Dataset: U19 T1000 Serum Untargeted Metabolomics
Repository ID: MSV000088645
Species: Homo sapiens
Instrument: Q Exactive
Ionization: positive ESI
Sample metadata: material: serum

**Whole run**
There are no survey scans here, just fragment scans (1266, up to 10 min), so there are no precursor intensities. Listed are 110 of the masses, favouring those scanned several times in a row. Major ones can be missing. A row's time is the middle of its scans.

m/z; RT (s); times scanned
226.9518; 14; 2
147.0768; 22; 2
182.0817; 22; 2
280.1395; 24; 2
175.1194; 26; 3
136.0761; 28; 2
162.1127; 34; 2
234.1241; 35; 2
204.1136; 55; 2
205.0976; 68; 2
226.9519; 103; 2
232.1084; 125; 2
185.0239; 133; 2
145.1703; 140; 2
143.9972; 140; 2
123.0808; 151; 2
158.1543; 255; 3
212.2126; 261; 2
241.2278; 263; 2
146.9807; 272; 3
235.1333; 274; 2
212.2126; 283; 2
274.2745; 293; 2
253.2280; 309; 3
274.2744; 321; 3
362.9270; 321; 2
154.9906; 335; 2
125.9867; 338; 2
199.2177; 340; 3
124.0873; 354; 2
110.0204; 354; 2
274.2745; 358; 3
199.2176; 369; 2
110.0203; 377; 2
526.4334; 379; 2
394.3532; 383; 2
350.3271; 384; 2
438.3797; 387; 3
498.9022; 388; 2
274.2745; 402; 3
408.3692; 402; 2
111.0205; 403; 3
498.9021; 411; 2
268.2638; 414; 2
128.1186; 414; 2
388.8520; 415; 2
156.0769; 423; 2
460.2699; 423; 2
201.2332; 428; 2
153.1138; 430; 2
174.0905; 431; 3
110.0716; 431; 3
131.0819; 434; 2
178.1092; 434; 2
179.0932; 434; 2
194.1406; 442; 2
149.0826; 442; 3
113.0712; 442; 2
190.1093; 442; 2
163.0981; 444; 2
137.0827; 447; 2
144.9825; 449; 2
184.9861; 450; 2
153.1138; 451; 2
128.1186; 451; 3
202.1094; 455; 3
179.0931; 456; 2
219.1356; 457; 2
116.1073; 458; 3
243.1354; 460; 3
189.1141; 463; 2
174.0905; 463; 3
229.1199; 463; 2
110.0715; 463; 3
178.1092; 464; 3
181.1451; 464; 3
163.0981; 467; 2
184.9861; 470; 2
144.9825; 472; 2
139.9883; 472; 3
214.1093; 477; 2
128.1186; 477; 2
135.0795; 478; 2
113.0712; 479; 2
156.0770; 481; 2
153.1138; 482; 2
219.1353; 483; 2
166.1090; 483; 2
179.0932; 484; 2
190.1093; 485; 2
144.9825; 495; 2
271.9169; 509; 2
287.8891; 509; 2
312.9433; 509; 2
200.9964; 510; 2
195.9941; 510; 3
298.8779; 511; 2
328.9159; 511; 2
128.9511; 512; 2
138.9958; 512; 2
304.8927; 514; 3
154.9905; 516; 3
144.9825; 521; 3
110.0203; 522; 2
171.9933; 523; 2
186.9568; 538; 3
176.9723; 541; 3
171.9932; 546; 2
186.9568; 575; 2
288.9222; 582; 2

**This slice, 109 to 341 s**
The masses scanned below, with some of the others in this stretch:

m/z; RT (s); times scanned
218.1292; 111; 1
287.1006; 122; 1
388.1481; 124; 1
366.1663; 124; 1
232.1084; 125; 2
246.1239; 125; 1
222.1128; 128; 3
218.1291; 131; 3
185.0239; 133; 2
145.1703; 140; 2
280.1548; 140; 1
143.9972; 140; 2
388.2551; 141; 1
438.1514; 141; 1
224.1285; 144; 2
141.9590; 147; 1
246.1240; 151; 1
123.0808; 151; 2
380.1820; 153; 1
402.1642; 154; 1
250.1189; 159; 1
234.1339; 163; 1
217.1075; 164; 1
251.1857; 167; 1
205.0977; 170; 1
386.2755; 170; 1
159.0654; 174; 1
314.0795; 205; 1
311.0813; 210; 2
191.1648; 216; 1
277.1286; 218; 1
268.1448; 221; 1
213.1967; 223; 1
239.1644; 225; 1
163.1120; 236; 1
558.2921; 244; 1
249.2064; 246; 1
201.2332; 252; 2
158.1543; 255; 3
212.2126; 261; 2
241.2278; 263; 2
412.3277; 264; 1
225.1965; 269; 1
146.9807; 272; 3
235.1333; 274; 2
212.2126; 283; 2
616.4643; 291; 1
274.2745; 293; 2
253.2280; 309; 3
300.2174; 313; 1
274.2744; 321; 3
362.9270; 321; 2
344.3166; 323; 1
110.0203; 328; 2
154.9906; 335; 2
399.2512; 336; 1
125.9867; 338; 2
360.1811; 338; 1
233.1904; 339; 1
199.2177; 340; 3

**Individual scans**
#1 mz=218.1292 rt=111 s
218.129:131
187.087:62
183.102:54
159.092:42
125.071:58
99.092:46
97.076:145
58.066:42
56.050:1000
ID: Noramidopyrine, C12H15N3O, [M+H]+, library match (level 2). SMILES CNc1c(C)n(C)n(-c2ccccc2)c1=O. (Organoheterocyclic compounds > Azoles).
Peaks: 218.129 C12H16N3O+ precursor; 159.092 C10H11N2+ (loss of C2H5NO); 97.076 C5H9N2+; 58.066 C3H8N+; 56.050 C3H6N+

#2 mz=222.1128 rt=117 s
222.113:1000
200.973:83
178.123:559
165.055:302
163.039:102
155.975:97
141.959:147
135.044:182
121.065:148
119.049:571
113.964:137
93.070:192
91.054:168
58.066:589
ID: Composition C12H16NO3+; not identified further. Estimated probability 1.00.
Peaks: 222.113 C12H16NO3+ precursor; 178.123 C11H16NO+ (loss of CO2); 165.055 C9H9O3+ (loss of C3H7N); 163.039 C9H7O3+ (loss of C3H9N); 135.044 C8H7O2+ (loss of C4H9NO); 121.065 C8H9O+; 119.049 C8H7O+; 93.070 C7H9+; 91.054 C7H7+; 58.066 C3H8N+

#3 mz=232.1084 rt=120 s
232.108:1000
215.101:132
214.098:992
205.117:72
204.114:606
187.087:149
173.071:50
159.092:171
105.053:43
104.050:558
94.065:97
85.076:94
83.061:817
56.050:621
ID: C12H13N3O2, seen as [M+H]+. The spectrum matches 4-Formylaminoantipyrine, Cc1c(NC=O)c(=O)n(-c2ccccc2)n1C (MSI level 2). Compound class: Organoheterocyclic compounds / Azoles.
Peaks: 232.108 C12H14N3O2+ precursor; 214.098 C12H12N3O+ (loss of H2O); 204.114 C11H14N3O+ (loss of CO); 187.087 C11H11N2O+ (loss of CH3NO); 173.071 C10H9N2O+ (loss of C2H5NO); 159.092 C10H11N2+ (loss of C2H3NO2); 104.050 C7H6N+; 94.065 C6H8N+; 85.076 C4H9N2+; 83.061 C4H7N2+; 56.050 C3H6N+

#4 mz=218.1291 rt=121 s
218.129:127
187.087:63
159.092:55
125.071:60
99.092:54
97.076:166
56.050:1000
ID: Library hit: Noramidopyrine; C12H15N3O; [M+H]+; CNc1c(C)n(C)n(-c2ccccc2)c1=O. Compound class: Azoles.
Peaks: 218.129 C12H16N3O+ precursor; 159.092 C10H11N2+ (loss of C2H5NO); 97.076 C5H9N2+; 56.050 C3H6N+

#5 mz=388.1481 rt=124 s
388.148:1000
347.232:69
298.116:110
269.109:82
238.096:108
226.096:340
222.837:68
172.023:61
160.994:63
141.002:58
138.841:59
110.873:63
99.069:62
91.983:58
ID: Tentative composition C17H23N3NaO6+. Another ion of the same compound would help confirm this.

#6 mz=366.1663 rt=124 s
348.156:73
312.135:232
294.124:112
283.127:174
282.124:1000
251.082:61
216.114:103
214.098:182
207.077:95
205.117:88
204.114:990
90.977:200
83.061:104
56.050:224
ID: Tentative composition C17H24N3O6+. Estimated probability 0.70.
Peaks: 348.156 C17H22N3O5+ (loss of H2O); 312.135 C17H18N3O3+ (loss of 3 H2O); 294.124 C17H16N3O2+; 282.124 C16H16N3O2+; 251.082 C15H11N2O2+; 216.114 C12H14N3O+; 214.098 C12H12N3O+; 207.077 C10H11N2O3+; 204.114 C11H14N3O+; 83.061 C4H7N2+; 56.050 C3H6N+

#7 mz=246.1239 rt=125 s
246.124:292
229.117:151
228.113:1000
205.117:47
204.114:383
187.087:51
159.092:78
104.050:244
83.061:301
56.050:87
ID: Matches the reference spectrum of 4-Acetamidoantipyrine. Formula C13H15N3O2, ion [M+H]+, structure CC(=O)Nc1c(C)n(C)n(-c2ccccc2)c1=O. Class: Organoheterocyclic compounds > Azoles.
Peaks: 246.124 C13H16N3O2+ precursor; 228.113 C13H14N3O+ (loss of H2O); 204.114 C11H14N3O+ (loss of C2H2O); 187.087 C11H11N2O+ (piece *c1c(C)n(C)n(-c2ccccc2)c1=O); 159.092 C10H11N2+ (loss of C3H5NO2); 104.050 C7H6N+; 83.061 C4H7N2+; 56.050 C3H6N+

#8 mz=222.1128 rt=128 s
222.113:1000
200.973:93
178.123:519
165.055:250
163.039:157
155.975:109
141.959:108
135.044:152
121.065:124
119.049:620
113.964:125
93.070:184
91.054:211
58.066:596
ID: Composition C12H16NO3+; not identified further. Estimated probability 1.00.
Peaks: 222.113 C12H16NO3+ precursor; 178.123 C11H16NO+ (loss of CO2); 165.055 C9H9O3+ (loss of C3H7N); 163.039 C9H7O3+ (loss of C3H9N); 135.044 C8H7O2+ (loss of C4H9NO); 121.065 C8H9O+; 119.049 C8H7O+; 93.070 C7H9+; 91.054 C7H7+; 58.066 C3H8N+

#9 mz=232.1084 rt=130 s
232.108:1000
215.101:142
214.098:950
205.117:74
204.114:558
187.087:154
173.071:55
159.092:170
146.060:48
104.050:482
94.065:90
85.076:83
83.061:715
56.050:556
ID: C12H13N3O2, seen as [M+H]+. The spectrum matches 4-Formylaminoantipyrine, Cc1c(NC=O)c(=O)n(-c2ccccc2)n1C (MSI level 2). (Azoles).
Peaks: 232.108 C12H14N3O2+ precursor; 214.098 C12H12N3O+ (loss of H2O); 204.114 C11H14N3O+ (loss of CO); 187.087 C11H11N2O+ (loss of CH3NO); 173.071 C10H9N2O+ (loss of C2H5NO); 159.092 C10H11N2+ (loss of C2H3NO2); 146.060 C9H8NO+ (loss of C3H6N2O); 104.050 C7H6N+; 94.065 C6H8N+; 85.076 C4H9N2+; 83.061 C4H7N2+; 56.050 C3H6N+

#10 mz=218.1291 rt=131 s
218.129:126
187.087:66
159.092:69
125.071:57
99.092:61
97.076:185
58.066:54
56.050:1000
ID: [M+H]+ of Noramidopyrine (C12H15N3O); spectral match. CNc1c(C)n(C)n(-c2ccccc2)c1=O. Compound class: Azoles.
Peaks: 218.129 C12H16N3O+ precursor; 159.092 C10H11N2+ (loss of C2H5NO); 97.076 C5H9N2+; 58.066 C3H8N+; 56.050 C3H6N+

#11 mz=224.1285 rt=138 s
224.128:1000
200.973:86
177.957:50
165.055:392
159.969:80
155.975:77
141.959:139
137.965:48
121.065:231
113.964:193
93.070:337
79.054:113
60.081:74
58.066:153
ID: Composition C12H18NO3+; not identified further. Estimated probability 1.00.
Peaks: 224.128 C12H18NO3+ precursor; 165.055 C9H9O3+ (loss of C3H9N); 121.065 C8H9O+; 93.070 C7H9+; 79.054 C6H7+; 60.081 C3H10N+; 58.066 C3H8N+

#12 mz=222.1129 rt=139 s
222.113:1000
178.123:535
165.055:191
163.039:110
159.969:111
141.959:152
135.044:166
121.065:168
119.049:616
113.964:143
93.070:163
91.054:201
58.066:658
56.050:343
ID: Composition C12H16NO3+; not identified further. Estimated probability 1.00.
Peaks: 222.113 C12H16NO3+ precursor; 178.123 C11H16NO+ (loss of CO2); 165.055 C9H9O3+ (loss of C3H7N); 163.039 C9H7O3+ (loss of C3H9N); 135.044 C8H7O2+ (loss of C4H9NO); 121.065 C8H9O+; 119.049 C8H7O+; 93.070 C7H9+; 91.054 C7H7+; 58.066 C3H8N+; 56.050 C3H6N+

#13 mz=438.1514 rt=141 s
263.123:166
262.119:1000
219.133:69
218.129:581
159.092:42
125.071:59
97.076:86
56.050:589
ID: Neutral losses: C6H8O6 to 262.119. By mass alone: 125.071 C6H9N2O+, 97.076 C5H9N2+, 56.050 C3H6N+. Formula: undetermined. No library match.

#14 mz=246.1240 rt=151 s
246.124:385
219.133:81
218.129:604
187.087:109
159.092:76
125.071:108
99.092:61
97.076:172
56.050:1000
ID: [M+H]+ of C13H15N3O2; best candidate, uncertain: Cc1c(N(C)C=O)c(=O)n(-c2ccccc2)n1C. Estimated probability 0.63. Class: Azoles.
Peaks: 246.124 C13H16N3O2+ precursor; 218.129 C12H16N3O+ (loss of CO); 187.087 C11H11N2O+ (loss of C2H5NO); 159.092 C10H11N2+ (loss of C3H5NO2); 125.071 C6H9N2O+; 99.092 C5H11N2+; 97.076 C5H9N2+; 56.050 C3H6N+
Chance of each structure for C13H15N3O2 [M+H]+: 0.63 Cc1c(N(C)C=O)c(=O)n(-c2ccccc2)n1C; 0.03 CN(C)c1c(C=O)n(C)n(-c2ccccc2)c1=O; 0.34 something else

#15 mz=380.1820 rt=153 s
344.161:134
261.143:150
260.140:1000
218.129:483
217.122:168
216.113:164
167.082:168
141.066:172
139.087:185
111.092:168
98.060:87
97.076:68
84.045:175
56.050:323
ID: Ion C18H26N3O6+, likely [M+H]+ of C18H25N3O6; structure open. Estimated probability 0.98. Class: Azoles.
Peaks: 344.161 C18H22N3O4+ (loss of 2 H2O); 260.140 C14H18N3O2+; 218.129 C12H16N3O+; 217.122 C12H15N3O+•; 216.113 C12H14N3O+; 167.082 C8H11N2O2+; 141.066 C6H9N2O2+; 139.087 C7H11N2O+; 111.092 C6H11N2+; 98.060 C5H8NO+; 97.076 C5H9N2+; 84.045 C4H6NO+; 56.050 C3H6N+
Chance of each structure for C18H25N3O6 [M+H]+: 0.16 Cc1c(N(C)C2C(O)OC(CO)C(O)C2O)c(=O)n(-c2ccccc2)n1C (in silico); 0.13 Cc1c(N(C)CC2(O)OC(CO)C(O)C2O)c(=O)n(-c2ccccc2)n1C; 0.71 something else

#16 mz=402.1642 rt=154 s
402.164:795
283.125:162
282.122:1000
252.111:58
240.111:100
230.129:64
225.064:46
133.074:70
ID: Elutes with scan 15, and the two masses fit one molecule, C18H25N3O6, as [M+H]+ there and [M+Na]+ here. The ion is then C18H25N3NaO6+.
Peaks: 402.164 C18H25N3NaO6+ precursor; 282.122 C14H17N3NaO2+; 252.111 C13H15N3NaO+; 240.111 C12H15N3NaO+; 230.129 C13H16N3O+; 225.064 C11H10N2NaO2+; 133.074 C6H10N2Na+

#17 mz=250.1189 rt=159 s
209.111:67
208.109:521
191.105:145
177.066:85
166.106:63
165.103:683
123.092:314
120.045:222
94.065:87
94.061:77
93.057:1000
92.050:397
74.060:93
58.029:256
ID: Ion C12H16N3O3+, likely [M+H]+ of C12H15N3O3; structure open. Estimated probability 0.93.
Peaks: 208.109 C10H14N3O2+ (loss of C2H2O); 191.105 C10H13N3O+•; 177.066 C9H9N2O2+ (loss of C3H7NO); 165.103 C9H13N2O+ (loss of C3H3NO2); 123.092 C7H11N2+; 120.045 C7H6NO+; 94.065 C6H8N+; 93.057 C6H7N+•; 92.050 C6H6N+; 74.060 C3H8NO+; 58.029 C2H4NO+
Chance of each structure for C12H15N3O3 [M+H]+: 0.31 2-(N-[acetyl(methyl)amino]anilino)-N-methyl-2-oxoacetamide, CNC(=O)C(=O)N(c1ccccc1)N(C)C(C)=O; 0.69 something else

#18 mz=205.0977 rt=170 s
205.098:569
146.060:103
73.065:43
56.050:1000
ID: Likely 4-hydroxyantipyrine, Cc1c(O)c(=O)n(-c2ccccc2)n1C (C11H12N2O2, [M+H]+). Estimated probability 0.79.
Peaks: 205.098 C11H13N2O2+ precursor; 146.060 C9H8NO+ (loss of C2H5NO); 73.065 C4H9O+; 56.050 C3H6N+
Chance of each structure for C11H12N2O2 [M+H]+: 0.79 4-hydroxyantipyrine, Cc1c(O)c(=O)n(-c2ccccc2)n1C; 0.21 something else

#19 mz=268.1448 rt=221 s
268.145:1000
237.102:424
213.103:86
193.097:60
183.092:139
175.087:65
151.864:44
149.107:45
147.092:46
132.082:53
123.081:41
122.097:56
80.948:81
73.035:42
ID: Ion C16H18N3O+, likely [M+H]+ of C16H17N3O; structure open. Estimated probability 0.83.
Peaks: 268.145 C16H18N3O+ precursor; 237.102 C15H13N2O+ (loss of CH5N); 213.103 C13H13N2O+ (loss of C3H5N); 183.092 C12H11N2+ (loss of C4H7NO); 175.087 C10H11N2O+ (loss of C6H7N); 149.107 C9H13N2+; 147.092 C9H11N2+; 132.082 C9H10N+; 123.081 C8H11O+; 122.097 C8H12N+

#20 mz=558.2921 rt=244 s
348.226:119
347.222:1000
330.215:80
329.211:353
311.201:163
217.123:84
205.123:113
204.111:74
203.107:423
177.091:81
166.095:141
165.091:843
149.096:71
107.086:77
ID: Ion C27H44NO11+, likely [M+NH4]+ of C27H40O11; structure open. Estimated probability 0.96.
Peaks: 347.222 C21H31O4+; 329.211 C21H29O3+; 217.123 C14H17O2+; 205.123 C13H17O2+; 203.107 C13H15O2+; 177.091 C11H13O2+; 165.091 C10H13O2+; 149.096 C10H13O+; 107.086 C8H11+

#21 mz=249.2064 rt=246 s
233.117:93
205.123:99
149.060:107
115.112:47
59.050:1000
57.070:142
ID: Ion C13H29O4+, likely [M+H]+ of C13H28O4; structure open. Estimated probability 0.99. Class: Organooxygen compounds.
Peaks: 115.112 C7H15O+; 59.050 C3H7O+; 57.070 C4H9+
Chance of each structure for C13H28O4 [M+H]+: 0.08 Tri(propylene glycol) butyl ether, CCCCOCC(C)OCC(C)OCC(C)O; 0.04 2-[2-(2-butoxypropoxy)propoxy]propan-1-ol, CCCCOC(C)COC(C)COC(C)CO; 0.04 3-[3-(3-butoxypropoxy)propoxy]propan-1-ol, CCCCOCCCOCCCOCCCO; 0.84 something else

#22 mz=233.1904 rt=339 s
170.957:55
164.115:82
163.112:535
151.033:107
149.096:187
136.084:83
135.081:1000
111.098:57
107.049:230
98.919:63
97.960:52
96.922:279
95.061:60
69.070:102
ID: Composition C16H25O+; not identified further. Estimated probability 0.99.
Peaks: 163.112 C11H15O+ (loss of C5H10); 149.096 C10H13O+ (loss of C6H12); 135.081 C9H11O+ (loss of C7H14); 107.049 C7H7O+; 69.070 C5H9+

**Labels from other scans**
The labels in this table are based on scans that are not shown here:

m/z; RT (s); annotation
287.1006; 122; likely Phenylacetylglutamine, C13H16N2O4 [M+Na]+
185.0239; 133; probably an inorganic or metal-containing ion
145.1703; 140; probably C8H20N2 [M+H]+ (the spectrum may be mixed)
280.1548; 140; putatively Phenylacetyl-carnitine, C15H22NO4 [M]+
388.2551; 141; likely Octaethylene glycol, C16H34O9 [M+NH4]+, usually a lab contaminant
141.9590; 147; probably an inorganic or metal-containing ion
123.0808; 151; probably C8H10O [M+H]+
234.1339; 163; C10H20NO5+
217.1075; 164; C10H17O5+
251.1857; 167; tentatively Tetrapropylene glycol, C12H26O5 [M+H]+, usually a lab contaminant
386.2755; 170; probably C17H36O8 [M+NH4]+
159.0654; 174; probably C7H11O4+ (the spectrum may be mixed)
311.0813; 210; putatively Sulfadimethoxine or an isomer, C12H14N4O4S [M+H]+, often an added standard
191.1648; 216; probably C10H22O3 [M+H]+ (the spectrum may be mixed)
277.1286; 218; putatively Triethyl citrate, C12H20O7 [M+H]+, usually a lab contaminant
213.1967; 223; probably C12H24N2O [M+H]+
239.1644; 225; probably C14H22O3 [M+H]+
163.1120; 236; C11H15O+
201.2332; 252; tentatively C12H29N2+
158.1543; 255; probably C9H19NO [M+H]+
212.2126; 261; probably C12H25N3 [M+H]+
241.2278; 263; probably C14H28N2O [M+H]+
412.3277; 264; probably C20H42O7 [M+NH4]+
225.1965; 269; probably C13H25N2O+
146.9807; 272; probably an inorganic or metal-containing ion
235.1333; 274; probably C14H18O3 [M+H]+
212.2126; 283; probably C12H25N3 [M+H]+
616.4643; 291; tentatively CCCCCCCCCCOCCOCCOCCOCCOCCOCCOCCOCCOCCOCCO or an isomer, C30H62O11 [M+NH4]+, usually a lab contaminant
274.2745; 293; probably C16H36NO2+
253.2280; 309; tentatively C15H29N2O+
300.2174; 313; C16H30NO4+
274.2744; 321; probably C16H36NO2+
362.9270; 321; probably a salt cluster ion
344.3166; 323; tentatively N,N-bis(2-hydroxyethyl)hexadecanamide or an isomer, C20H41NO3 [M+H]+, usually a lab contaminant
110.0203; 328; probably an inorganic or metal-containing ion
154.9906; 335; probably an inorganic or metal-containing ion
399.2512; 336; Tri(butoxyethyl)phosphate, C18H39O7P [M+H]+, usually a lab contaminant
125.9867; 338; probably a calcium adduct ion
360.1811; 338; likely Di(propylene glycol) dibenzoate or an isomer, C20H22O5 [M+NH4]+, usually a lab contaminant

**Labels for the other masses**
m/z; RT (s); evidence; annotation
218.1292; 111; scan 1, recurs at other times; putatively Noramidopyrine, C12H15N3O [M+H]+ (perhaps background, or a peak's tail)
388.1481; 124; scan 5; tentatively C17H23N3NaO6+
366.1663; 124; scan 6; tentatively C17H24N3O6+
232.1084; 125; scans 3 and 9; putatively 4-Formylaminoantipyrine, C12H13N3O2 [M+H]+
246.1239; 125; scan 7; putatively 4-Acetamidoantipyrine, C13H15N3O2 [M+H]+
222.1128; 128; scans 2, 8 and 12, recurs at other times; C12H16NO3+ (perhaps background, or a peak's tail)
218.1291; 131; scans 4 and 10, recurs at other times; putatively Noramidopyrine, C12H15N3O [M+H]+ (perhaps background, or a peak's tail)
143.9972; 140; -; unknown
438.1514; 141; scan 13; unknown
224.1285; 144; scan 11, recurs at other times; C12H18NO3+ (perhaps background, or a peak's tail)
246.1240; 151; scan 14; tentatively Cc1c(N(C)C=O)c(=O)n(-c2ccccc2)n1C, C13H15N3O2 [M+H]+
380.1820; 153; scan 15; probably C18H25N3O6 [M+H]+
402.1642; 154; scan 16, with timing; probably [M+Na]+ of the molecule that gives 380.1820 (C18H25N3O6)
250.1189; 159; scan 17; probably C12H15N3O3 [M+H]+
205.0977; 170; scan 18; likely 4-hydroxyantipyrine, C11H12N2O2 [M+H]+
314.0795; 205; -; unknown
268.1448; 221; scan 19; probably C16H17N3O [M+H]+
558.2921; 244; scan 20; probably C27H40O11 [M+NH4]+
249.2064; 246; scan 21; probably C13H28O4 [M+H]+
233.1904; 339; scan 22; C16H25O+
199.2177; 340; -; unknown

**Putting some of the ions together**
- At 153 s, 2 masses probably come from one molecule, C18H25N3O6: 380.1820 [M+H]+ and 402.1642 [M+Na]+.